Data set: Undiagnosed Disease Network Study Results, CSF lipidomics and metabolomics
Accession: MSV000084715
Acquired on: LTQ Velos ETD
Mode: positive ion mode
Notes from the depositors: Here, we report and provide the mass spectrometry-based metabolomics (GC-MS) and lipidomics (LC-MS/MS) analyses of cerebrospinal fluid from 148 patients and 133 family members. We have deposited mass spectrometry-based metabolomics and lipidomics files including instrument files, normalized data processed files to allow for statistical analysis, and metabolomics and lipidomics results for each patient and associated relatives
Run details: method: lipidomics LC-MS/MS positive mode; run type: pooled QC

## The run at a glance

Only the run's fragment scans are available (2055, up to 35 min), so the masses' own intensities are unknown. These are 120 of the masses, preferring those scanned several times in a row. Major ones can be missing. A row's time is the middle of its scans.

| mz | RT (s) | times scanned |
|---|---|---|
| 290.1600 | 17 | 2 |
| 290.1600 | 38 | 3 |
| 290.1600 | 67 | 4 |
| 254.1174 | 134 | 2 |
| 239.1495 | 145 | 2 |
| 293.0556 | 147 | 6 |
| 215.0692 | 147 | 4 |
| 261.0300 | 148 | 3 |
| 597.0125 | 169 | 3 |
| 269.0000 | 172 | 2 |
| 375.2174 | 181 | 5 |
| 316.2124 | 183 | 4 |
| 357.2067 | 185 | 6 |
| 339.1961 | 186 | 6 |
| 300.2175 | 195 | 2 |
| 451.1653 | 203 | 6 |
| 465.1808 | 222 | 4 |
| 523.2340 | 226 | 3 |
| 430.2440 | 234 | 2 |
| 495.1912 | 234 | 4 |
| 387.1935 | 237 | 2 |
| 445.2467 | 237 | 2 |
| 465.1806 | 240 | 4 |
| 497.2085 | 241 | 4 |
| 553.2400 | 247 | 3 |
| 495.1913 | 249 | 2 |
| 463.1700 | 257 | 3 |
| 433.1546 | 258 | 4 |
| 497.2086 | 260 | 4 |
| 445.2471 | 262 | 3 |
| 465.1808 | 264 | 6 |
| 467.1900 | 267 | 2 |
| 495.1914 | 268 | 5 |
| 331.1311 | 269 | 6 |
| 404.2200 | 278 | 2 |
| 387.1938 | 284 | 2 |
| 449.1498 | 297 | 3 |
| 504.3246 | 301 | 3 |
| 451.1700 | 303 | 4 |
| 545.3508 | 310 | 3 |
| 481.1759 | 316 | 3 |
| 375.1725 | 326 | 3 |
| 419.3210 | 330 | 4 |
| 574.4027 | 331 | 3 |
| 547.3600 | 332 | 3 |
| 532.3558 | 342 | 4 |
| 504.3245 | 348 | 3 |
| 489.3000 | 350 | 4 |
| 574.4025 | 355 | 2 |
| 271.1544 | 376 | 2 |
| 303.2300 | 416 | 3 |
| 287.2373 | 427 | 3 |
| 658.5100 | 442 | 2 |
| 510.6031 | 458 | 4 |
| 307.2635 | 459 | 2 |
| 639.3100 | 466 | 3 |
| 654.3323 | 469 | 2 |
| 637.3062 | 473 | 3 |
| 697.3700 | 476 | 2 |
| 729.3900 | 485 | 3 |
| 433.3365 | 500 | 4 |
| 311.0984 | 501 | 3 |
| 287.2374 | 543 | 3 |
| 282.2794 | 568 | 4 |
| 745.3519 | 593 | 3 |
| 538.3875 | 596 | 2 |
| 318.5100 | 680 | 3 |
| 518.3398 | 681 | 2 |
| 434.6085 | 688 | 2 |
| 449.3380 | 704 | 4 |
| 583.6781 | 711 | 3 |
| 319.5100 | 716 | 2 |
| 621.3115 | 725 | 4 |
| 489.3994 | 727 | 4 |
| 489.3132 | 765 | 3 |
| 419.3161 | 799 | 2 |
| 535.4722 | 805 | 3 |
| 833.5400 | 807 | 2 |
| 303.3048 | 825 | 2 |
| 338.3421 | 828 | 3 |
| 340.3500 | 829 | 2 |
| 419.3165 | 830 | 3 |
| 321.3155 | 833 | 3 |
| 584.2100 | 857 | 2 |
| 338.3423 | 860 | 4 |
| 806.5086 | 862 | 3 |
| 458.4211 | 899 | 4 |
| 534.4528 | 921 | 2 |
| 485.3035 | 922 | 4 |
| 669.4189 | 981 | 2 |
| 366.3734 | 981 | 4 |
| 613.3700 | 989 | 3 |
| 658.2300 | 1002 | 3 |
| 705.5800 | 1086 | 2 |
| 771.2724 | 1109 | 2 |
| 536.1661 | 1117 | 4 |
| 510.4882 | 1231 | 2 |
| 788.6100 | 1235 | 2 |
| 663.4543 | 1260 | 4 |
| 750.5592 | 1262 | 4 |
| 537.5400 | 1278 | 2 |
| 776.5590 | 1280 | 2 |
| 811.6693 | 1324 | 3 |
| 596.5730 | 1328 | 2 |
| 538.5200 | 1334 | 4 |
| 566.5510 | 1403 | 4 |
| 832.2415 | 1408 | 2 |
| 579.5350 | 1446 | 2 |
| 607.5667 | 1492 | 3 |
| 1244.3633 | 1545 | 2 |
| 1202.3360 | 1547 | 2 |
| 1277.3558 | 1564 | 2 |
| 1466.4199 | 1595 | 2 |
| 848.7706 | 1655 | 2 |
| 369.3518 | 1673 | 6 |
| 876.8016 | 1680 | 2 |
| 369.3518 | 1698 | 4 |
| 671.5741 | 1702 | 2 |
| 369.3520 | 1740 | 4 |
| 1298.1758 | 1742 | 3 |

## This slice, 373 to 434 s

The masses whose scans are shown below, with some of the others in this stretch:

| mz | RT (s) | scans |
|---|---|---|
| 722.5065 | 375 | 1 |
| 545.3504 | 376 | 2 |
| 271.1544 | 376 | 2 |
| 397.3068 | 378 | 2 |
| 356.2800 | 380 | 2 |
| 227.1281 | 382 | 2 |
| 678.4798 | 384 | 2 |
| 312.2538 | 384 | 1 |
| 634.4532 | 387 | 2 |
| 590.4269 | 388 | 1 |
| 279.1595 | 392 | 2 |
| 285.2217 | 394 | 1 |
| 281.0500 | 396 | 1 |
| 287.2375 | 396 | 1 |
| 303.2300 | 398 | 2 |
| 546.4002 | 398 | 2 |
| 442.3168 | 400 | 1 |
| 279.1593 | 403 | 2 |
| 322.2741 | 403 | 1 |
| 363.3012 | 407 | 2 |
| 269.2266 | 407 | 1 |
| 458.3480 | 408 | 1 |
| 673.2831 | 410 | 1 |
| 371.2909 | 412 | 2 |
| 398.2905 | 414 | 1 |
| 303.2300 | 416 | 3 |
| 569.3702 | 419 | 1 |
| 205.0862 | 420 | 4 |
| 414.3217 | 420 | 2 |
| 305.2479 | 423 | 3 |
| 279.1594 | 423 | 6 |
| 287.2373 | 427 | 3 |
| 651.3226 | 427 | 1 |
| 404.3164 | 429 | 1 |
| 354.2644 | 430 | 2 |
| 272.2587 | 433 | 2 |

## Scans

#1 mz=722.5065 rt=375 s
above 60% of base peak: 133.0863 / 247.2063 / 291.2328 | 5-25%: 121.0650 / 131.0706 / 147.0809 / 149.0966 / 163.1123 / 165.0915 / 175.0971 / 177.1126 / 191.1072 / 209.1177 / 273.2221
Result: Tentatively CCCCCCCCCc1ccc(OCCOCCOCCOCCOCCOCCOCCOCCOCCOCCOCCO)cc1 or a related isomer (C37H68O12, [M+NH4]+). Likely class: Phenol ethers.
Structure candidates for C37H68O12 [M+NH4]+, most likely first: CCCCCCCCCc1ccc(OCCOCCOCCOCCOCCOCCOCCOCCOCCOCCOCCO)cc1 (39%) | CCCCCCC(C)(C)c1ccc(OCCOCCOCCOCCOCCOCCOCCOCCOCCOCCOCCO)cc1 (5%) | CCC(C)CCC(CC)c1ccc(OCCOCCOCCOCCOCCOCCOCCOCCOCCOCCOCCO)cc1 (5%) | CCCCCC(C)(CC)c1ccc(OCCOCCOCCOCCOCCOCCOCCOCCOCCOCCOCCO)cc1 (4%) | not listed (47%)
Assigned peaks: 291.2328 C19H31O2+ | 273.2221 C19H29O+ | 247.2063 C17H27O+ | 209.1177 C12H17O3+ | 191.1072 C12H15O2+ | 177.1126 C8H17O4+ | 175.0971 C8H15O4+ | 165.0915 C10H13O2+ | 163.1123 C11H15O+ | 149.0966 C10H13O+ | 147.0809 C10H11O+ | 133.0863 C6H13O3+ | 131.0706 C6H11O3+ | 121.0650 C8H9O+

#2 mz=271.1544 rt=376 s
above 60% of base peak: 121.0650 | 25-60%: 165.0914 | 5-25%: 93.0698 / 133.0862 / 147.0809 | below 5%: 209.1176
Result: Composition C14H23O5+; not identified further. Likely class: Phenol ethers.
Assigned peaks: 165.0914 C10H13O2+ loss of C4H10O3 | 147.0809 C10H11O+ | 133.0862 C6H13O3+ loss of C8H10O2 | 121.0650 C8H9O+ loss of C6H14O4 | 93.0698 C7H9+ loss of C7H14O5

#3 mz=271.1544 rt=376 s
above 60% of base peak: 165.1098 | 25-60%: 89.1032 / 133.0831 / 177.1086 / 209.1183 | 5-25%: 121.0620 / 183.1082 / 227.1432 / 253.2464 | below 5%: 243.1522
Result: Composition C14H23O5+; not identified further. A better scan would help confirm this. Some main peaks are unassigned, so the spectrum may be mixed.

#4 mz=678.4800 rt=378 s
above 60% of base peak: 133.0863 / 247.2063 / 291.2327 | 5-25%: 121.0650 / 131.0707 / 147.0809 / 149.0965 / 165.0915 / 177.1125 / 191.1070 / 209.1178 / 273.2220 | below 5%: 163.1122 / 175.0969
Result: Tentatively CCCCCCCCCc1ccc(OCCOCCOCCOCCOCCOCCOCCOCCOCCOCCO)cc1 or a related isomer (C35H64O11, [M+NH4]+). Likely class: Phenol ethers.
Structure candidates for C35H64O11 [M+NH4]+, most likely first: CCCCCCCCCc1ccc(OCCOCCOCCOCCOCCOCCOCCOCCOCCOCCO)cc1 (34%) | CC(C)CC(C)CC(C)c1ccc(OCCOCCOCCOCCOCCOCCOCCOCCOCCOCCO)cc1 (6%) | CCC(C)CCC(CC)c1ccc(OCCOCCOCCOCCOCCOCCOCCOCCOCCOCCO)cc1 (6%) | CCCCCCC(C)(C)c1ccc(OCCOCCOCCOCCOCCOCCOCCOCCOCCOCCO)cc1 (4%) | CC(C)CCCCCCc1ccc(OCCOCCOCCOCCOCCOCCOCCOCCOCCOCCO)cc1 (3%) | not listed (47%)
Assigned peaks: 291.2327 C19H31O2+ | 273.2220 C19H29O+ | 247.2063 C17H27O+ | 209.1178 C12H17O3+ | 191.1070 C12H15O2+ | 177.1125 C8H17O4+ | 175.0969 C8H15O4+ | 165.0915 C10H13O2+ | 163.1122 C11H15O+ | 149.0965 C10H13O+ | 147.0809 C10H11O+ | 133.0863 C6H13O3+ | 131.0707 C6H11O3+ | 121.0650 C8H9O+

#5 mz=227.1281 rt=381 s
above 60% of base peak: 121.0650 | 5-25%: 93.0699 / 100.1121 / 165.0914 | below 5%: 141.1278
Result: Likely formula C12H18O4 ([M+H]+, ion C12H19O4+).
Structure candidates for C12H18O4 [M+H]+, most likely first: 2-[2-(2-phenoxyethoxy)ethoxy]ethanol, OCCOCCOCCOc1ccccc1 (24%) | not listed (76%)
Assigned peaks: 165.0914 C10H13O2+ loss of C2H6O2 | 121.0650 C8H9O+ loss of C4H10O3 | 93.0699 C7H9+ loss of C5H10O4

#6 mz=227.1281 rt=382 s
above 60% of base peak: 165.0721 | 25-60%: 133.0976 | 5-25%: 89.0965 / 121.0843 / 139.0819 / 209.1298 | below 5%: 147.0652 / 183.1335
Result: Composition C12H19O4+; not identified further. A better scan would help confirm this. Some main peaks are unassigned, so the spectrum may be mixed.

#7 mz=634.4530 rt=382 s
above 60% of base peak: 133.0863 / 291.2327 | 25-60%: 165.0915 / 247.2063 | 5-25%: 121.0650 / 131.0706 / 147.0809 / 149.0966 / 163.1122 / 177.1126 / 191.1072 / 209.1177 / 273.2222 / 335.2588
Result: Tentatively Nonoxynol-9, CCCCCCCCCc1ccc(OCCOCCOCCOCCOCCOCCOCCOCCOCCO)cc1 (C33H60O10, [M+NH4]+). Likely class: Phenol ethers.
Structure candidates for C33H60O10 [M+NH4]+, most likely first: Nonoxynol-9, CCCCCCCCCc1ccc(OCCOCCOCCOCCOCCOCCOCCOCCOCCO)cc1 (52%) | CCC(C)CCC(CC)c1ccc(OCCOCCOCCOCCOCCOCCOCCOCCOCCO)cc1 (7%) | CCC(C)CC(C)(CC)c1ccc(OCCOCCOCCOCCOCCOCCOCCOCCOCCO)cc1 (6%) | CCCCCCC(C)(C)c1ccc(OCCOCCOCCOCCOCCOCCOCCOCCOCCO)cc1 (5%) | not listed (30%)
Assigned peaks: 335.2588 C21H35O3+ | 291.2327 C19H31O2+ | 273.2222 C19H29O+ | 247.2063 C17H27O+ | 209.1177 C12H17O3+ | 191.1072 C12H15O2+ | 177.1126 C8H17O4+ | 165.0915 C10H13O2+ | 163.1122 C11H15O+ | 149.0966 C10H13O+ | 147.0809 C10H11O+ | 133.0863 C6H13O3+ | 131.0706 C6H11O3+ | 121.0650 C8H9O+

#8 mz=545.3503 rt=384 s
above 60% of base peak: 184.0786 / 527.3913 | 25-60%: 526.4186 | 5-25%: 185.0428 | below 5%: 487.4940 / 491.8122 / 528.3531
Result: Best ion formula, uncertain: C31H50N2O4P+. Another ion of the same compound would help confirm this. Some main peaks are unassigned, so the spectrum may be mixed.

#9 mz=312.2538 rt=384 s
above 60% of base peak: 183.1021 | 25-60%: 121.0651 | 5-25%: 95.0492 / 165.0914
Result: Tentatively NP-40, CC(C)(C)CC(C)(C)c1ccc(OCCOCCO)cc1 (C18H30O3, [M+NH4]+).
Structure candidates for C18H30O3 [M+NH4]+, most likely first: NP-40, CC(C)(C)CC(C)(C)c1ccc(OCCOCCO)cc1 (50%) | not listed (50%)
Assigned peaks: 183.1021 C10H15O3+ loss of C8H19N | 165.0914 C10H13O2+ | 121.0651 C8H9O+ | 95.0492 C6H7O+

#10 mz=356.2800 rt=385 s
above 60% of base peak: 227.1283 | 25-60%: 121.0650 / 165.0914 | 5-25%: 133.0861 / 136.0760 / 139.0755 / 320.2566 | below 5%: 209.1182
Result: Composition C20H38NO4+; not identified further. Likely class: Benzene and substituted derivatives.
Assigned peaks: 227.1283 C12H19O4+ loss of C8H19N | 165.0914 C10H13O2+ | 139.0755 C8H11O2+ | 121.0650 C8H9O+

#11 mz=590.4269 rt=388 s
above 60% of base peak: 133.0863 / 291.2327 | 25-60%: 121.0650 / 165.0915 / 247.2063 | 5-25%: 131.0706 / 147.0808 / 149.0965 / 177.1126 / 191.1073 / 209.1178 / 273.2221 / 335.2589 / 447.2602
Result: Tentatively CCCCCCCCCc1ccc(OCCOCCOCCOCCOCCOCCOCCOCCO)cc1 or a related isomer (C31H56O9, [M+NH4]+).
Structure candidates for C31H56O9 [M+NH4]+, most likely first: CCCCCCCCCc1ccc(OCCOCCOCCOCCOCCOCCOCCOCCO)cc1 (32%) | CCCCCCC(C)(C)c1ccc(OCCOCCOCCOCCOCCOCCOCCOCCO)cc1 (6%) | CCC(C)CCC(CC)c1ccc(OCCOCCOCCOCCOCCOCCOCCOCCO)cc1 (4%) | CCCCC(CCCC)c1ccc(OCCOCCOCCOCCOCCOCCOCCOCCO)cc1 (4%) | CCCCCC(C)(CC)c1ccc(OCCOCCOCCOCCOCCOCCOCCOCCO)cc1 (3%) | not listed (51%)
Assigned peaks: 447.2602 C22H39O9+ loss of C9H21N | 291.2327 C19H31O2+ | 273.2221 C19H29O+ | 247.2063 C17H27O+ | 209.1178 C12H17O3+ | 191.1073 C12H15O2+ | 165.0915 C10H13O2+ | 149.0965 C10H13O+ | 147.0808 C10H11O+ | 131.0706 C6H11O3+ | 121.0650 C8H9O+

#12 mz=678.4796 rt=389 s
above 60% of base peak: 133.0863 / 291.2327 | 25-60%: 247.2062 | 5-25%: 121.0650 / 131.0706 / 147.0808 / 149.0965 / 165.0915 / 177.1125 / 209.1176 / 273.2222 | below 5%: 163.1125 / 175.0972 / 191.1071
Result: Tentatively CCCCCCCCCc1ccc(OCCOCCOCCOCCOCCOCCOCCOCCOCCOCCO)cc1 or a related isomer (C35H64O11, [M+NH4]+). Likely class: Phenol ethers.
Structure candidates for C35H64O11 [M+NH4]+, most likely first: CCCCCCCCCc1ccc(OCCOCCOCCOCCOCCOCCOCCOCCOCCOCCO)cc1 (34%) | CC(C)CC(C)CC(C)c1ccc(OCCOCCOCCOCCOCCOCCOCCOCCOCCOCCO)cc1 (6%) | CCC(C)CCC(CC)c1ccc(OCCOCCOCCOCCOCCOCCOCCOCCOCCOCCO)cc1 (6%) | CCCCCCC(C)(C)c1ccc(OCCOCCOCCOCCOCCOCCOCCOCCOCCOCCO)cc1 (4%) | CC(C)CCCCCCc1ccc(OCCOCCOCCOCCOCCOCCOCCOCCOCCOCCO)cc1 (3%) | not listed (47%)
Assigned peaks: 291.2327 C19H31O2+ | 273.2222 C19H29O+ | 247.2062 C17H27O+ | 209.1176 C12H17O3+ | 191.1071 C12H15O2+ | 177.1125 C8H17O4+ | 165.0915 C10H13O2+ | 163.1125 C11H15O+ | 149.0965 C10H13O+ | 147.0808 C10H11O+ | 133.0863 C6H13O3+ | 131.0706 C6H11O3+ | 121.0650 C8H9O+

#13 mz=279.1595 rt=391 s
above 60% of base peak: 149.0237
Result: Tentatively Dibutyl phthalate, CCCCOC(=O)c1ccccc1C(=O)OCCCC or a related isomer (C16H22O4, [M+H]+). Likely class: Benzene and substituted derivatives.
Assigned peaks: 149.0237 C8H5O3+ loss of C8H18O

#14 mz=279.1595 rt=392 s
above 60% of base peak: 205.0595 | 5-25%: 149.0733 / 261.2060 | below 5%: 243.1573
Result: Best ion formula, uncertain: C16H23O4+. A better scan would help confirm this. Some main peaks are unassigned, so the spectrum may be mixed.

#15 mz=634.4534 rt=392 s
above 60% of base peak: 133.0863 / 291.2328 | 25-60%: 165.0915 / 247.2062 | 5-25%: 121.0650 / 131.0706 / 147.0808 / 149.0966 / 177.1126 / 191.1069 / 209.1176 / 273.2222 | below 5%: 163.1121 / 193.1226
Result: Tentatively Nonoxynol-9, CCCCCCCCCc1ccc(OCCOCCOCCOCCOCCOCCOCCOCCOCCO)cc1 (C33H60O10, [M+NH4]+). Likely class: Phenol ethers.
Structure candidates for C33H60O10 [M+NH4]+, most likely first: Nonoxynol-9, CCCCCCCCCc1ccc(OCCOCCOCCOCCOCCOCCOCCOCCOCCO)cc1 (52%) | CCC(C)CCC(CC)c1ccc(OCCOCCOCCOCCOCCOCCOCCOCCOCCO)cc1 (7%) | CCC(C)CC(C)(CC)c1ccc(OCCOCCOCCOCCOCCOCCOCCOCCOCCO)cc1 (6%) | CCCCCCC(C)(C)c1ccc(OCCOCCOCCOCCOCCOCCOCCOCCOCCO)cc1 (5%) | not listed (30%)
Assigned peaks: 291.2328 C19H31O2+ | 273.2222 C19H29O+ | 247.2062 C17H27O+ | 209.1176 C12H17O3+ | 193.1226 C12H17O2+ | 191.1069 C12H15O2+ | 177.1126 C8H17O4+ | 165.0915 C10H13O2+ | 163.1121 C11H15O+ | 149.0966 C10H13O+ | 147.0808 C10H11O+ | 133.0863 C6H13O3+ | 131.0706 C6H11O3+ | 121.0650 C8H9O+

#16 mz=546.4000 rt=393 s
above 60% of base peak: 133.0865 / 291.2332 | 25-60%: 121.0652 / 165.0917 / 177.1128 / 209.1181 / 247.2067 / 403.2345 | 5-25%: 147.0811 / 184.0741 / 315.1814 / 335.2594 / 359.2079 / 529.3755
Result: Tentatively CCCCCCCCCc1ccc(OCCOCCOCCOCCOCCOCCOCCO)cc1 or a related isomer (C29H52O8, [M+NH4]+).
Structure candidates for C29H52O8 [M+NH4]+, most likely first: CCCCCCCCCc1ccc(OCCOCCOCCOCCOCCOCCOCCO)cc1 (21%) | CCCCCCC(C)(C)c1ccc(OCCOCCOCCOCCOCCOCCOCCO)cc1 (17%) | not listed (62%)
Assigned peaks: 529.3755 C29H53O8+ loss of NH3 | 403.2345 C20H35O8+ loss of C9H21N | 359.2079 C18H31O7+ loss of C11H25NO | 315.1814 C16H27O6+ | 291.2332 C19H31O2+ | 247.2067 C17H27O+ | 209.1181 C12H17O3+ | 165.0917 C10H13O2+ | 147.0811 C10H11O+ | 121.0652 C8H9O+

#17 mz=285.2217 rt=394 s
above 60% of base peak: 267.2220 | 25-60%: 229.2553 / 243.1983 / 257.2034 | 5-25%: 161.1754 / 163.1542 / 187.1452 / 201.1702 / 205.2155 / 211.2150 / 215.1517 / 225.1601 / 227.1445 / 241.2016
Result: Composition C20H29O+; not identified further. A better scan would help confirm this. Some main peaks are unassigned, so the spectrum may be mixed.

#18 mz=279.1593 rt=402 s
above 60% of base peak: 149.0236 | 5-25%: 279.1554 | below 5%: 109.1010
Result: Tentatively Dibutyl phthalate, CCCCOC(=O)c1ccccc1C(=O)OCCCC or a related isomer (C16H22O4, [M+H]+). Likely class: Benzene and substituted derivatives.
Assigned peaks: 149.0236 C8H5O3+ loss of C8H18O

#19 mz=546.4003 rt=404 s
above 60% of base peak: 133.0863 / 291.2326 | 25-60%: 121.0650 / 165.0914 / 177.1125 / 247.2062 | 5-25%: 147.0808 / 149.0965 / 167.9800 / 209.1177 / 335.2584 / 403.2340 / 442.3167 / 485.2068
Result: Tentatively CCCCCCCCCc1ccc(OCCOCCOCCOCCOCCOCCOCCO)cc1 or a related isomer (C29H52O8, [M+NH4]+).
Structure candidates for C29H52O8 [M+NH4]+, most likely first: CCCCCCCCCc1ccc(OCCOCCOCCOCCOCCOCCOCCO)cc1 (21%) | CCCCCCC(C)(C)c1ccc(OCCOCCOCCOCCOCCOCCOCCO)cc1 (17%) | not listed (62%)
Assigned peaks: 442.3167 C24H44NO6+ loss of C5H12O2 | 403.2340 C20H35O8+ loss of C9H21N | 291.2326 C19H31O2+ | 247.2062 C17H27O+ | 209.1177 C12H17O3+ | 165.0914 C10H13O2+ | 149.0965 C10H13O+ | 147.0808 C10H11O+ | 121.0650 C8H9O+

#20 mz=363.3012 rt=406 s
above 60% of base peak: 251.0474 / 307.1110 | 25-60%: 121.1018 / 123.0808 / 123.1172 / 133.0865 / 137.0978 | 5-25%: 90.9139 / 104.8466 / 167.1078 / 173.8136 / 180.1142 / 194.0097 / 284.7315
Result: Best ion formula, uncertain: C22H39N2O2+. A better scan would help confirm this.

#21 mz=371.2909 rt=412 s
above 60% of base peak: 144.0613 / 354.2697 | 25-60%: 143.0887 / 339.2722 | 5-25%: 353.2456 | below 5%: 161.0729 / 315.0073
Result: Composition C20H39N2O4+; not identified further. A better scan would help confirm this. Some main peaks are unassigned, so the spectrum may be mixed.

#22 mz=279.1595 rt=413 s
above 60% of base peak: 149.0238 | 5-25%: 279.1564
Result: Tentatively Dibutyl phthalate, CCCCOC(=O)c1ccccc1C(=O)OCCCC or a related isomer (C16H22O4, [M+H]+). Likely class: Benzene and substituted derivatives.
Assigned peaks: 279.1564 precursor | 149.0238 C8H5O3+ loss of C8H18O

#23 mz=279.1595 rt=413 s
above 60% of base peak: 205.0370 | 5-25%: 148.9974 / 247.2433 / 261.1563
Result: Composition C16H23O4+; not identified further. A better scan would help confirm this. Some main peaks are unassigned, so the spectrum may be mixed.

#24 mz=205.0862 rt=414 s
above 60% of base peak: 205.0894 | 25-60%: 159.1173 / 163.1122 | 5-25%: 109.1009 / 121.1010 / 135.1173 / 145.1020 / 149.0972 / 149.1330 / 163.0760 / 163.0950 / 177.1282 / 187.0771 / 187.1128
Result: Best ion formula, uncertain: C12H13O3+. A better scan would help confirm this.

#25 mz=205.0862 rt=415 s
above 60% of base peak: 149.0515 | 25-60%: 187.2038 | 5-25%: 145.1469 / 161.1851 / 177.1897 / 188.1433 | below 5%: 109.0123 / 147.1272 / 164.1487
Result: Best ion formula, uncertain: C12H13O3+. A better scan would help confirm this. Some main peaks are unassigned, so the spectrum may be mixed.

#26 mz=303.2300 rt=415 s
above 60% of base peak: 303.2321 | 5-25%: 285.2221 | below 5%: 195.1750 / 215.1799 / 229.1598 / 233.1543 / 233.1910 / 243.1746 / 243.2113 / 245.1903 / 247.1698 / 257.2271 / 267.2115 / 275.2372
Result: Best ion formula, uncertain: C20H31O2+.
Assigned peaks: 303.2321 precursor | 285.2221 C20H29O+ loss of H2O | 275.2372 C19H31O+ loss of CO | 267.2115 C20H27+ loss of 2 H2O | 257.2271 C19H29+ loss of CH2O2 | 247.1698 C16H23O2+ loss of C4H8 | 245.1903 C17H25O+ loss of C3H6O | 243.2113 C18H27+ loss of C2H4O2 | 243.1746 C17H23O+ loss of C3H8O | 233.1910 C16H25O+ loss of C4H6O | 233.1543 C15H21O2+ loss of C5H10 | 229.1598 C16H21O+ loss of C4H10O | 215.1799 C16H23+ loss of C4H8O2 | 195.1750 C13H23O+ loss of C7H8O

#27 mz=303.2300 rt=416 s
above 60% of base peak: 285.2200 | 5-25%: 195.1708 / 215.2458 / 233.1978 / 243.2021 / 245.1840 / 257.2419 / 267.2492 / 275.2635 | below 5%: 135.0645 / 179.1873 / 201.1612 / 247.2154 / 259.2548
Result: A weak lead: FA 18:2, C18H32O2, [M+Na]+.
Assigned peaks: 285.2200 C18H30NaO+ loss of H2O

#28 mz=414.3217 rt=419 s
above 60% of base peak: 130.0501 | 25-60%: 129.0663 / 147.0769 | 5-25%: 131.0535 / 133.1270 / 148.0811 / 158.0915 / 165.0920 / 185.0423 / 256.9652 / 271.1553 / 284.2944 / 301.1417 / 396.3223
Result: Tentatively Glu-C18:0, CCCCCCCCCCCCCCCCCC(=O)NC(CCC(=O)O)C(=O)O or a related isomer (C23H43NO5, [M+H]+).

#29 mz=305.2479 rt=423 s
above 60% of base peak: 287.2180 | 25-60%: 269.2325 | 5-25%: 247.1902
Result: Composition C20H33O2+; not identified further. A better scan would help confirm this. Some main peaks are unassigned, so the spectrum may be mixed.

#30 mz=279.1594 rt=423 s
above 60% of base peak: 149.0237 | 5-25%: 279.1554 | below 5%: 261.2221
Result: Tentatively Dibutyl phthalate, CCCCOC(=O)c1ccccc1C(=O)OCCCC or a related isomer (C16H22O4, [M+H]+). Likely class: Benzene and substituted derivatives.
Assigned peaks: 149.0237 C8H5O3+ loss of C8H18O

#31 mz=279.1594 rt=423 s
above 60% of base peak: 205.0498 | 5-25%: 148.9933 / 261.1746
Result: Composition C16H23O4+; not identified further. A better scan would help confirm this. Some main peaks are unassigned, so the spectrum may be mixed.

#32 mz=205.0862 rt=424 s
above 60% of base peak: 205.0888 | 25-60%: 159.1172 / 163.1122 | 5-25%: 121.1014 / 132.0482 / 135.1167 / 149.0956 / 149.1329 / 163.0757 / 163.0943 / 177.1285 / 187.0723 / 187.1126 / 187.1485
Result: Best ion formula, uncertain: C12H13O3+. A better scan would help confirm this.

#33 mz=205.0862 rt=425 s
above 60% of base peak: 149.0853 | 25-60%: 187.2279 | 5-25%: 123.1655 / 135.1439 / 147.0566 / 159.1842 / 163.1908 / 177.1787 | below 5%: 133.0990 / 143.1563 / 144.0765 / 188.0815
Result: Best ion formula, uncertain: C12H13O3+. A better scan would help confirm this. Some main peaks are unassigned, so the spectrum may be mixed.

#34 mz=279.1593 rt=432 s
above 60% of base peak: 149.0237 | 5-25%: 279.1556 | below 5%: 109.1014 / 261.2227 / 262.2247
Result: Tentatively Dibutyl phthalate, CCCCOC(=O)c1ccccc1C(=O)OCCCC or a related isomer (C16H22O4, [M+H]+). Likely class: Benzene and substituted derivatives.
Assigned peaks: 149.0237 C8H5O3+ loss of C8H18O | 109.1014 C8H13+ loss of C8H10O4

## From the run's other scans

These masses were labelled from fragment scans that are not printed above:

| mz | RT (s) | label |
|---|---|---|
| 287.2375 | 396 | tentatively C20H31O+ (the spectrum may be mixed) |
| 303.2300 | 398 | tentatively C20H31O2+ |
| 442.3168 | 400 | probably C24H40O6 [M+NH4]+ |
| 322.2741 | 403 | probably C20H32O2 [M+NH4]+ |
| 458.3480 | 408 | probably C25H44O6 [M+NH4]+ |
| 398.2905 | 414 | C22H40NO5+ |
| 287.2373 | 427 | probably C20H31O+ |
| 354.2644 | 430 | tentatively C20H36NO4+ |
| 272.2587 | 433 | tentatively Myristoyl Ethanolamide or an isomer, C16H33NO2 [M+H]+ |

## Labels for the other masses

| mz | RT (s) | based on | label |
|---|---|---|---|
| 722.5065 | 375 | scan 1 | tentatively CCCCCCCCCc1ccc(OCCOCCOCCOCCOCCOCCOCCOCCOCCOCCOCCO)cc1 or an isomer, C37H68O12 [M+NH4]+, usually a lab contaminant |
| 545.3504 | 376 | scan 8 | tentatively C31H50N2O4P+ (the spectrum may be mixed) |
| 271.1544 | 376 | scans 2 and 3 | C14H23O5+ |
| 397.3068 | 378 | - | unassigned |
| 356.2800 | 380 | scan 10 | C20H38NO4+ |
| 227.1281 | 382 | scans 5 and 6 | probably C12H18O4 [M+H]+ |
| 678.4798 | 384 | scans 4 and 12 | tentatively CCCCCCCCCc1ccc(OCCOCCOCCOCCOCCOCCOCCOCCOCCOCCO)cc1 or an isomer, C35H64O11 [M+NH4]+, usually a lab contaminant |
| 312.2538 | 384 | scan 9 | tentatively NP-40, C18H30O3 [M+NH4]+, usually a lab contaminant |
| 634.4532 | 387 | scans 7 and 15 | tentatively Nonoxynol-9, C33H60O10 [M+NH4]+, usually a lab contaminant |
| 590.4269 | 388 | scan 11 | tentatively CCCCCCCCCc1ccc(OCCOCCOCCOCCOCCOCCOCCOCCO)cc1 or an isomer, C31H56O9 [M+NH4]+, usually a lab contaminant |
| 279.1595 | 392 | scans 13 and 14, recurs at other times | tentatively Dibutyl phthalate or an isomer, C16H22O4 [M+H]+, usually a lab contaminant (perhaps background, or a peak's tail) |
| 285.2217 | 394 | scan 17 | probably C20H29O+ (the spectrum may be mixed) |
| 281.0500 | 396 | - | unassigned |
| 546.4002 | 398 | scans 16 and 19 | tentatively CCCCCCCCCc1ccc(OCCOCCOCCOCCOCCOCCOCCO)cc1 or an isomer, C29H52O8 [M+NH4]+, usually a lab contaminant |
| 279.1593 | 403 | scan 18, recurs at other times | tentatively Dibutyl phthalate or an isomer, C16H22O4 [M+H]+, usually a lab contaminant (perhaps background, or a peak's tail) |
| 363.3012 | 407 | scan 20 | tentatively C22H39N2O2+ |
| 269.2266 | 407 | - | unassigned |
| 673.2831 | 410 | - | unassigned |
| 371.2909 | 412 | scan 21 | probably C20H39N2O4+ (the spectrum may be mixed) |
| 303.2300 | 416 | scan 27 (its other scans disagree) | tentatively FA 18:2, C18H32O2 [M+Na]+ |
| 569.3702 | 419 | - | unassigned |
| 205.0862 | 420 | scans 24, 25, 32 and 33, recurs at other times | tentatively C12H13O3+ (perhaps background, or a peak's tail) |
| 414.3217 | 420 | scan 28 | tentatively Glu-C18:0 or an isomer, C23H43NO5 [M+H]+ |
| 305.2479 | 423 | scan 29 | probably C20H33O2+ (the spectrum may be mixed) |
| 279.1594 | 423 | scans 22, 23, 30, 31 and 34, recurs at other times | tentatively Dibutyl phthalate or an isomer, C16H22O4 [M+H]+, usually a lab contaminant (perhaps background, or a peak's tail) |
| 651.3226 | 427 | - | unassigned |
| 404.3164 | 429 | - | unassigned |